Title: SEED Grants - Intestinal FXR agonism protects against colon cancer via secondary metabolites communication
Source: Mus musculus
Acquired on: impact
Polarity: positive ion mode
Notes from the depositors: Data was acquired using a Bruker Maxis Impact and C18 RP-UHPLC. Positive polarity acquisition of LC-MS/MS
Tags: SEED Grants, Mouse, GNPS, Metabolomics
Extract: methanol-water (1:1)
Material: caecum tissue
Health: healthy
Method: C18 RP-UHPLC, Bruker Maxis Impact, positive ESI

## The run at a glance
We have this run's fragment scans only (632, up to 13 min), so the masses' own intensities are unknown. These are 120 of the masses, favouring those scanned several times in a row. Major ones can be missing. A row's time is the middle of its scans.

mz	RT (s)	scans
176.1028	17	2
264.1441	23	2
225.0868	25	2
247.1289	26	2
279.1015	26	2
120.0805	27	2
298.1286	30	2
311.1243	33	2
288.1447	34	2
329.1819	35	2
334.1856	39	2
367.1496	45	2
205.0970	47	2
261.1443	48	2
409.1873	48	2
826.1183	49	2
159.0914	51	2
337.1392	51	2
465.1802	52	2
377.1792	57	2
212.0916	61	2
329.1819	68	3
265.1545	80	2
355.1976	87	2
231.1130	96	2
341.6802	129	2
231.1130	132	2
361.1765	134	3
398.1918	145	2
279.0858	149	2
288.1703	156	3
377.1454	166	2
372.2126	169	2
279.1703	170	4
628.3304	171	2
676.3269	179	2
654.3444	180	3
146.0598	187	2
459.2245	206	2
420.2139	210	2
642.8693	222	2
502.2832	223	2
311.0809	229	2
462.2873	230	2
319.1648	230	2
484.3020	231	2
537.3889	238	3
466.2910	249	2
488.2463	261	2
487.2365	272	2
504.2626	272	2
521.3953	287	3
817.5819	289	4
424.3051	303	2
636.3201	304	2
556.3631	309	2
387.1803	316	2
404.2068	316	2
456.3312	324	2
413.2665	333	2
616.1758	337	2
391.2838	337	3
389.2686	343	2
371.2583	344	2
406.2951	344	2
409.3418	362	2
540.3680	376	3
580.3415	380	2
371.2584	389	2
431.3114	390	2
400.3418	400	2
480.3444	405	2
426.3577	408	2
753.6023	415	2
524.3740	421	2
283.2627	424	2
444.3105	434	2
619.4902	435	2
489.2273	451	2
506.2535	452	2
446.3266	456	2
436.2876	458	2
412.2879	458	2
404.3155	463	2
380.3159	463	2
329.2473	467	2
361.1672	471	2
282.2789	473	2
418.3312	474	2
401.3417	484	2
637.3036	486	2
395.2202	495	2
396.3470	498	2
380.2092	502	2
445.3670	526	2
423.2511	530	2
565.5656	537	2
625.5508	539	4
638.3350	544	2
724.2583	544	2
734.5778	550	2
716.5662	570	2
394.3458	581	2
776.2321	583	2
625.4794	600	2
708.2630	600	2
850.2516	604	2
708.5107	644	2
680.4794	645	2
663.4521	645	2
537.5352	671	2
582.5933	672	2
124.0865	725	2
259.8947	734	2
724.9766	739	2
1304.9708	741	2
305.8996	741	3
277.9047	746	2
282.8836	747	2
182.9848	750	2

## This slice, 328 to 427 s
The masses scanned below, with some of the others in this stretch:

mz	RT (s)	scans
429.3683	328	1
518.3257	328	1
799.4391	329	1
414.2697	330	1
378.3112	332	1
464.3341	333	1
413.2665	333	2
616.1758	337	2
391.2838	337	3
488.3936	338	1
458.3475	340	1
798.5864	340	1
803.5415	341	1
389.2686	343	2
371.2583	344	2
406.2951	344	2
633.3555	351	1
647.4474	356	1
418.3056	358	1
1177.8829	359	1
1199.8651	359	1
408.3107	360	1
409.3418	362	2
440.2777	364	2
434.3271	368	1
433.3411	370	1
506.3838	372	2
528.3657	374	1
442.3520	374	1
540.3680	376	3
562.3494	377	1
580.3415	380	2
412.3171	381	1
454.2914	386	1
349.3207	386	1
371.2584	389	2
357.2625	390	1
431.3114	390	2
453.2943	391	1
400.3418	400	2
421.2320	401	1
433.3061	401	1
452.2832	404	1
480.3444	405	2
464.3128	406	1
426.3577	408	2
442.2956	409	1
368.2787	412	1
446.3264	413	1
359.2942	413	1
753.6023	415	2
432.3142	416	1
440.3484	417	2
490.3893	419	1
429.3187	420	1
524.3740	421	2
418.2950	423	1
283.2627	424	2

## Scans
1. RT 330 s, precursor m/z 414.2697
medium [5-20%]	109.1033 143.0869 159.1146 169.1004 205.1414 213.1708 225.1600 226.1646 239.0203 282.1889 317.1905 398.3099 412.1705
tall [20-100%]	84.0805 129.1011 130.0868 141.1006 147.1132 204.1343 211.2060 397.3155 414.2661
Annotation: Low-mass fragments fit 169.1004 C13H13+, 130.0868 C6H12NO2+, 84.0805 C5H10N+. No confident formula. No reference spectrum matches.

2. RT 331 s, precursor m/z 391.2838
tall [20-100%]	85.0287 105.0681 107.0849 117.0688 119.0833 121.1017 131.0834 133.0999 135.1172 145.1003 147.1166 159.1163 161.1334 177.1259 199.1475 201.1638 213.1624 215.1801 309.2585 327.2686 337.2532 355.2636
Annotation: Fragments: 355.2636 C24H35O2+, 159.1163 C12H15+, 147.1166 C11H15+. Ion C24H39O4+, likely [M+H]+ of C24H38O4; structure open.
Possible structures (probability): CC(CCC(=O)O)C1CCC2C3CC(=O)C4CC(O)CCC4(C)C3CCC12C as [M+H]+, p=0.16; 3beta,7beta-Dihydroxychol-5-en-24-oic Acid, CC(CCC(=O)O)C1CCC2C3C(O)C=C4CC(O)CCC4(C)C3CCC12C as [M+H]+, p=0.06; Muricholic acid, CC(CCC(=O)O)C1CCC2C3C(O)C(O)C4CC(O)CCC4(C)C3CCC12C as [M+H-H2O]+, p=0.04; 12alpha-hydroxy-3-oxo-5beta-cholan-24-oate, CC(CCC(=O)O)C1CCC2C3CCC4CC(=O)CCC4(C)C3CC(O)C12C as [M+H]+, p=0.04; something else, p=0.70

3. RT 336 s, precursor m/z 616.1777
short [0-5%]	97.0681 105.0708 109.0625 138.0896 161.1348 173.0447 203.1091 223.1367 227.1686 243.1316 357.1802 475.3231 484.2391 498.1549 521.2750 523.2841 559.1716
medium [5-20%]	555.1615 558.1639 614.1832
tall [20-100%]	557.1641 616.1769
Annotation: Ion C27H25F3N7O7+; neutral C27H24F3N7O7, RDBE 18; structure open.

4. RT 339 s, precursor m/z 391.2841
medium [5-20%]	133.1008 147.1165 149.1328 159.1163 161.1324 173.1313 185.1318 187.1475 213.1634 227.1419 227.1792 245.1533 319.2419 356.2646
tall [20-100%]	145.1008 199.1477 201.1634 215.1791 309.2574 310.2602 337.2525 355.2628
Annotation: Assigned ions: 355.2628 C24H35O2+, 337.2525 C24H33O+, 309.2574 C23H33+, 201.1634 C15H21+, 199.1477 C15H19+, 145.1008 C11H13+. [M+H]+ of 12-Ketolithocholic acid (C24H38O4); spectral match. CC(CCC(=O)O)C1CCC2C3CCC4CC(O)CCC4(C)C3CC(=O)C12C

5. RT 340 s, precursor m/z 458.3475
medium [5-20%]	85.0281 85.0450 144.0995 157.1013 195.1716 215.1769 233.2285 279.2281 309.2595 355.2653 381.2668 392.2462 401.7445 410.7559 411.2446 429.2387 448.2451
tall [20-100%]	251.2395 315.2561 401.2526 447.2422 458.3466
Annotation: Low-mass fragments fit 157.1013 C12H13+, 85.0281 C4H5O2+. No confident formula. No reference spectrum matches.

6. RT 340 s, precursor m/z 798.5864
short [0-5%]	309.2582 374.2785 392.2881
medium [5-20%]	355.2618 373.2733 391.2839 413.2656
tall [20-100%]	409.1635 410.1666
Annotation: Tentative composition C48H80NO8+. This ion alone may not settle the call.

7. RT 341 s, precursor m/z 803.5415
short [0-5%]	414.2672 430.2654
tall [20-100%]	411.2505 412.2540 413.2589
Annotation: Appears at about the same time as scan 4, and the two masses fit one molecule, C24H38O4, as [M+H]+ there and [2M+Na]+ here. The ion is then C48H76NaO8+.

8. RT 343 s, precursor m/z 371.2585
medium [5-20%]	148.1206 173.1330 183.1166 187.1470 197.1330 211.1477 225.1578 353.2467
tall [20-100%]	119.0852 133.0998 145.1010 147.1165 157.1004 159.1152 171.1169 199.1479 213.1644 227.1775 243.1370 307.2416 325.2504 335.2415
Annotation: Peaks explained: 213.1644 C16H21+, 147.1165 C11H15+, 145.1010 C11H13+. Ion formula C24H35O3+; adduct and structure open. May be an in-source fragment.

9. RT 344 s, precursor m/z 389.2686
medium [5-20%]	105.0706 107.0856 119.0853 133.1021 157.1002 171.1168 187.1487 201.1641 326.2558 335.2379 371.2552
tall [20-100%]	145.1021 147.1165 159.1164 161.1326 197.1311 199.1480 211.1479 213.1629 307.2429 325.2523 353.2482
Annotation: Peaks explained: 353.2482 C24H33O2+, 325.2523 C23H33O+, 307.2429 C23H31+, 213.1629 C16H21+, 199.1480 C15H19+, 147.1165 C11H15+. Ion formula C24H37O4+; adduct and structure open.

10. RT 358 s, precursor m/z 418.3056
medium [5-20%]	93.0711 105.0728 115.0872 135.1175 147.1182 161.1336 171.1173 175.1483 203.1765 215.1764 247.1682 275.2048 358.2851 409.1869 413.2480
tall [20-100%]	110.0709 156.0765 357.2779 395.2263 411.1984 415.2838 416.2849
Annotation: Mass differences fit C2H4O2 to 358.2851. Peaks explained: 175.1483 C13H19+, 156.0765 C6H10N3O2+, 110.0709 C5H8N3+. Ion C24H40N3O3+, likely [M+H]+ of C24H39N3O3; structure open.

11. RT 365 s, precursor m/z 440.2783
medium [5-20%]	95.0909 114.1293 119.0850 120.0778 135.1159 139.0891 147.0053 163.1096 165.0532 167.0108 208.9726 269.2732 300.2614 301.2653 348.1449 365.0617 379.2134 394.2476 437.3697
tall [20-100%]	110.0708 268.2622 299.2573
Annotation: Assigned ions: 299.2573 C18H35O3+, 268.2622 C17H34NO+, 135.1159 C10H15+, 119.0850 C9H11+. lysophosphatidylethanolamine; LPE 15:0; C20H42NO7P; [M+H]+.

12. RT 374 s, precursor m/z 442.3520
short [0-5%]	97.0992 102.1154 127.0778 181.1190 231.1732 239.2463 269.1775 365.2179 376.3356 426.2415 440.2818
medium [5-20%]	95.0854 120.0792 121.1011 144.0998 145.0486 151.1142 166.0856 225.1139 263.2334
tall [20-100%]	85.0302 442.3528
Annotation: Tentative composition C25H48NO5+. A better scan would help confirm this.

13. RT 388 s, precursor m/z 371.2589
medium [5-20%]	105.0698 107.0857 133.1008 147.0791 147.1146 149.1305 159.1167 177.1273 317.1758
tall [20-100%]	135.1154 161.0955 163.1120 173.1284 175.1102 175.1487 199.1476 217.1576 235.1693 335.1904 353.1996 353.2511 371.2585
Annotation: Peaks explained: 235.1693 C15H23O2+, 217.1576 C15H21O+, 175.1487 C13H19+, 163.1120 C11H15O+. Ion formula C24H35O3+; adduct and structure open.

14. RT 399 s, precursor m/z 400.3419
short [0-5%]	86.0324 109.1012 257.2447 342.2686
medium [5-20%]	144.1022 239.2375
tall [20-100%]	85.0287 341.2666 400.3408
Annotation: Peaks explained: 341.2666 C20H37O4+, 144.1022 C7H14NO2+, 85.0287 C4H5O2+. CAR 16:0, C23H45NO4, [M+H]+; acylcarnitine by its class-specific fragments.

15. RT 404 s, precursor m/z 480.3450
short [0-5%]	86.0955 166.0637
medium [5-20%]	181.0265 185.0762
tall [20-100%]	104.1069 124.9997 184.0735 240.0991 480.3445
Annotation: Fragment formulas: 184.0735 C5H15NO4P+, 104.1069 C5H14NO+. Ion formula C24H51NO6P+; adduct and structure open. Likely class: Glycerophospholipids.

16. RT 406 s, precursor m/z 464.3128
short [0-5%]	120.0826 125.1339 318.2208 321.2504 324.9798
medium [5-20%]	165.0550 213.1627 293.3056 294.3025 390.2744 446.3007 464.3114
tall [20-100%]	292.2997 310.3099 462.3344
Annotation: Fragments: 310.3099 C20H40NO+, 292.2997 C20H38N+. Probably LPE O-18:2, C23H46NO6P, as [M+H]+.

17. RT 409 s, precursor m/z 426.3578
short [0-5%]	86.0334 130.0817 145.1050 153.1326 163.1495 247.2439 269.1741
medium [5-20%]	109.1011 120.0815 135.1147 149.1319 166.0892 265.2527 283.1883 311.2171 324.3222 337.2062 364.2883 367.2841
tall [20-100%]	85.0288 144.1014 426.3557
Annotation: Assigned ions: 144.1014 C7H14NO2+, 120.0815 C8H10N+, 85.0288 C4H5O2+. Lipid: CAR 18:1 (C25H47NO4, [M+H]+).

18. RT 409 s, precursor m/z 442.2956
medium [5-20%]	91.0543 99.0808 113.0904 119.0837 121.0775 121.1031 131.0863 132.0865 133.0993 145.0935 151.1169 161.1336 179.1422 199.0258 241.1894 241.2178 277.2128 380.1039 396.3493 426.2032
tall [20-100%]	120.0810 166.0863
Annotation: Fragment formulas: 179.1422 C12H19O+, 166.0863 C9H12NO2+, 120.0810 C8H10N+, 99.0808 C6H11O+, 91.0543 C7H7+. Tentative composition C27H40NO4+. Likely class: Carboxylic acids and derivatives.

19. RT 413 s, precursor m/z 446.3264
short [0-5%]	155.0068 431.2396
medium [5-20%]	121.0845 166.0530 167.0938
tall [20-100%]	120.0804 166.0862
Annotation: Ion formula C27H44NO4+; adduct and structure open. A better scan would help confirm this.

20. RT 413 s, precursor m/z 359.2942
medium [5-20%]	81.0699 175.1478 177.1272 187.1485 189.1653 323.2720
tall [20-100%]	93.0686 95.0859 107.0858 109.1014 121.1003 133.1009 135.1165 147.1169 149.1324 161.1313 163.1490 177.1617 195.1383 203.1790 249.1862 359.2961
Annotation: Mass differences fit 2 H2O to 323.2720. Fragment formulas: 149.1324 C11H17+, 135.1165 C10H15+, 121.1003 C9H13+, 109.1014 C8H13+, 107.0858 C8H11+, 95.0859 C7H11+. [M+H-H2O]+ of C24H40O3; best candidate, uncertain: Lithocholic acid, CC(CCC(=O)O)C1CCC2C3CCC4CC(O)CCC4(C)C3CCC12C.
Possible structures for C24H40O3 [M+H-H2O]+ (probability): Lithocholic acid, CC(CCC(=O)O)C1CCC2C3CCC4CC(O)CCC4(C)C3CCC12C, p=0.59; CC(CCC(=O)O)C1CCC2C3CCC4CCCC(O)C4(C)C3CCC12C, p=0.04; 7alpha-Hydroxy-5beta-cholan-24-oic Acid, CC(CCC(=O)O)C1CCC2C3C(O)CC4CCCCC4(C)C3CCC12C, p=0.03; something else, p=0.34

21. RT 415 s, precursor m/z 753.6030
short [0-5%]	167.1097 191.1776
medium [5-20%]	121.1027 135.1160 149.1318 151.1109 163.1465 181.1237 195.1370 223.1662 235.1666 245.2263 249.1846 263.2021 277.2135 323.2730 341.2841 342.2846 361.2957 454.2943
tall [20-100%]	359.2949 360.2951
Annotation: Elutes with scan 20, and together they fit one molecule, C24H40O3, as [M+H-H2O]+ there and [2M+H]+ here. So this ion is probably C48H81O6+.

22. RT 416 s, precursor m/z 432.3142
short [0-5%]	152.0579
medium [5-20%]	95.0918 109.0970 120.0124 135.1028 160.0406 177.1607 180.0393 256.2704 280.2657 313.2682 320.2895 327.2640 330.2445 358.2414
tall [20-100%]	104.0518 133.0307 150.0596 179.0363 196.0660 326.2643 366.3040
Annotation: Tentative composition C23H46NO4S+.

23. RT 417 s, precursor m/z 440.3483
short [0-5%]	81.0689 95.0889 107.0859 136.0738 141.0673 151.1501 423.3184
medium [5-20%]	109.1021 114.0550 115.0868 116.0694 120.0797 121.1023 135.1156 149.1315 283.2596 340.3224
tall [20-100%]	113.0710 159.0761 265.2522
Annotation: Ion C24H46N3O4+, likely [M+H]+ of C24H45N3O4; structure open. Likely class: Carboxylic acids and derivatives. A better scan would help confirm this.

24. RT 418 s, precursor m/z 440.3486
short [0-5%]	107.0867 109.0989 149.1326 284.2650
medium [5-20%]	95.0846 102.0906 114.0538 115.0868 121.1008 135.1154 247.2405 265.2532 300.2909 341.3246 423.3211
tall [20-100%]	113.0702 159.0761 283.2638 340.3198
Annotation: Fragments: 340.3198 C21H42NO2+, 159.0761 C6H11N2O3+, 113.0702 C5H9N2O+. Ion C24H46N3O4+, likely [M+H]+ of C24H45N3O4; structure open.

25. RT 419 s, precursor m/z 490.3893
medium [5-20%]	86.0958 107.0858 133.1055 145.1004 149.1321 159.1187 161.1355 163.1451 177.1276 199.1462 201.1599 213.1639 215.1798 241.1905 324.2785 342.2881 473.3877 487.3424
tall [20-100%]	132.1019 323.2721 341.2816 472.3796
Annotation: Mass differences fit H2O to 472.3796. Fragments: 472.3796 C30H50NO3+, 132.1019 C6H14NO2+. Tentatively leucinolithocholic acid, CC(C)CC(NC(=O)CCC(C)C1CCC2C3CCC4CC(O)CCC4(C)C3CCC12C)C(=O)O or a related isomer (C30H51NO4, [M+H]+).
Possible structures for C30H51NO4 [M+H]+ (probability): leucinolithocholic acid, CC(C)CC(NC(=O)CCC(C)C1CCC2C3CCC4CC(O)CCC4(C)C3CCC12C)C(=O)O, p=0.21; isoleucinolithocholic acid, CCC(C)C(NC(=O)CCC(C)C1CCC2C3CCC4CC(O)CCC4(C)C3CCC12C)C(=O)O, p=0.13; CC(CCC(=O)NCCCCCC(=O)O)C1CCC2C3CCC4CC(O)CCC4(C)C3CCC12C, p=0.03; something else, p=0.63

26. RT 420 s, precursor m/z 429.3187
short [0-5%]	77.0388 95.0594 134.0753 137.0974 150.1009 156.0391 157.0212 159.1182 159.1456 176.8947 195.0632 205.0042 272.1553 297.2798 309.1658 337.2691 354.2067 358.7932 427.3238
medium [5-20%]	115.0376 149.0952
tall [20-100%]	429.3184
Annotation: Low-mass fragments fit 77.0388 C6H5+. No confident formula. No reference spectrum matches.

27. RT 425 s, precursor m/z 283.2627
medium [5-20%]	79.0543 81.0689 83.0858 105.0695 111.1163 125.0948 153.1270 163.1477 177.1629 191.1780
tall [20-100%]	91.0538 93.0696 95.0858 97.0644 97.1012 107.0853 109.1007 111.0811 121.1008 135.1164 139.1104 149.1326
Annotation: Fragment formulas: 135.1164 C10H15+, 107.0853 C8H11+. Ion C18H35O2+, likely [M+H]+ of C18H34O2; structure open.

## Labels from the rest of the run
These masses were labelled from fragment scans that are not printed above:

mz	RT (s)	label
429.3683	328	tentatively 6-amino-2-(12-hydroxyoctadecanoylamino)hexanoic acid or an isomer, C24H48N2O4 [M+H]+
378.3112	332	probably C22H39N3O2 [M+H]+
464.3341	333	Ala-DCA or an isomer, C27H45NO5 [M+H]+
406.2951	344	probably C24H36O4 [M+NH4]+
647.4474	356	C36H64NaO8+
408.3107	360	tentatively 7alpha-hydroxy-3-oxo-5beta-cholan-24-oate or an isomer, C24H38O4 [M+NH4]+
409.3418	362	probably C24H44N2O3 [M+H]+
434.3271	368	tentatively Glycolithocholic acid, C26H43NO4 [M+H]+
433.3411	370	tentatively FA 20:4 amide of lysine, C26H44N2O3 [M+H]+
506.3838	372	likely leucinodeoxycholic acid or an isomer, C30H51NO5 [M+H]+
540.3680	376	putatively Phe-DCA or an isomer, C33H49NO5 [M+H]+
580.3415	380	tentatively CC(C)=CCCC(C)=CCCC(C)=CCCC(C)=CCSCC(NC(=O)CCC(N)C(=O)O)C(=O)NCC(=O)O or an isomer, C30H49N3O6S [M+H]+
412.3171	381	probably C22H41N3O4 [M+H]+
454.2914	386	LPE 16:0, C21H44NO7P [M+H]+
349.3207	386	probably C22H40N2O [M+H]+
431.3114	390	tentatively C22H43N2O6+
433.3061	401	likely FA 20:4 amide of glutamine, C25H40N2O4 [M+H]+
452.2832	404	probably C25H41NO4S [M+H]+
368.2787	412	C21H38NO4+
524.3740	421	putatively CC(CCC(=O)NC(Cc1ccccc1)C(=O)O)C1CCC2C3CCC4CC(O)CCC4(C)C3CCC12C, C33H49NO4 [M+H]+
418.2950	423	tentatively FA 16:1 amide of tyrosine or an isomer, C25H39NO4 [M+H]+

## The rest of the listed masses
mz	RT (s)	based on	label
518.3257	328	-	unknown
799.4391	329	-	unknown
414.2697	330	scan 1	unknown
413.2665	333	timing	probably [M+Na]+ of the molecule that gives 391.2838 (putatively 12-Ketolithocholic acid)
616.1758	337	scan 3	C27H25F3N7O7+
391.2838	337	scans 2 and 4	putatively 12-Ketolithocholic acid, C24H38O4 [M+H]+
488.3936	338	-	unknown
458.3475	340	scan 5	unknown
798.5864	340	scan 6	tentatively C48H80NO8+
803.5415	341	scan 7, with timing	probably [2M+Na]+ of the molecule that gives 391.2838 (putatively 12-Ketolithocholic acid)
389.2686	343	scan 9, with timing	probably [M+H]+ of the molecule that gives 406.2951 (C24H36O4)
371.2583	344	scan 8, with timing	probably [M+H-H2O]+ of the molecule that gives 406.2951 (C24H36O4)
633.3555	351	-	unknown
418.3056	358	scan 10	probably C24H39N3O3 [M+H]+
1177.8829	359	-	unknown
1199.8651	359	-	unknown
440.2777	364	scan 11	LPE 15:0, C20H42NO7P [M+H]+
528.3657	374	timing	probably [M+Na]+ of the molecule that gives 506.3838 (likely leucinodeoxycholic acid or an isomer)
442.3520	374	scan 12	tentatively C25H48NO5+
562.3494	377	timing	probably [M+Na]+ of the molecule that gives 540.3680 (putatively Phe-DCA or an isomer)
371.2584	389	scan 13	C24H35O3+
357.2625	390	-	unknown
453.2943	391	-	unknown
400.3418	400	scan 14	CAR 16:0, C23H45NO4 [M+H]+
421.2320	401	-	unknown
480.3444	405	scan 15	C24H51NO6P+
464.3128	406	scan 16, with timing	likely LPE O-18:2, C23H46NO6P [M+H]+, though it may just be [M+K]+ of the molecule that gives 426.3577 (CAR 18:1)
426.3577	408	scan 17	CAR 18:1, C25H47NO4 [M+H]+
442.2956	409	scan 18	tentatively C27H40NO4+
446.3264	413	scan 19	probably C27H44NO4+
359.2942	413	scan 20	tentatively Lithocholic acid, C24H40O3 [M+H-H2O]+
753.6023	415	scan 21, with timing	probably [2M+H]+ of the molecule that gives 359.2942 (tentatively Lithocholic acid)
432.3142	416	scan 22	tentatively C23H46NO4S+
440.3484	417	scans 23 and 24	probably C24H45N3O4 [M+H]+
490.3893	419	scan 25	tentatively leucinolithocholic acid or an isomer, C30H51NO4 [M+H]+
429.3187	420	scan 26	unknown
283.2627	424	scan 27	probably C18H34O2 [M+H]+

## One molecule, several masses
- At 337 s, 3 masses probably come from one molecule, putatively 12-Ketolithocholic acid (C24H38O4): 391.2838 [M+H]+, 413.2665 [M+Na]+ and 803.5415 [2M+Na]+.
- At 344 s, 3 masses probably come from one molecule, C24H36O4: 406.2951 [M+NH4]+, 389.2686 [M+H]+ and 371.2583 [M+H-H2O]+.
- At 372 s, 2 masses probably come from one molecule, likely leucinodeoxycholic acid or an isomer (C30H51NO5): 506.3838 [M+H]+ and 528.3657 [M+Na]+.
- At 376 s, 2 masses probably come from one molecule, putatively Phe-DCA or an isomer (C33H49NO5): 540.3680 [M+H]+ and 562.3494 [M+Na]+.
- At 413 s, 2 masses probably come from one molecule, tentatively Lithocholic acid (C24H40O3): 359.2942 [M+H-H2O]+ and 753.6023 [2M+H]+.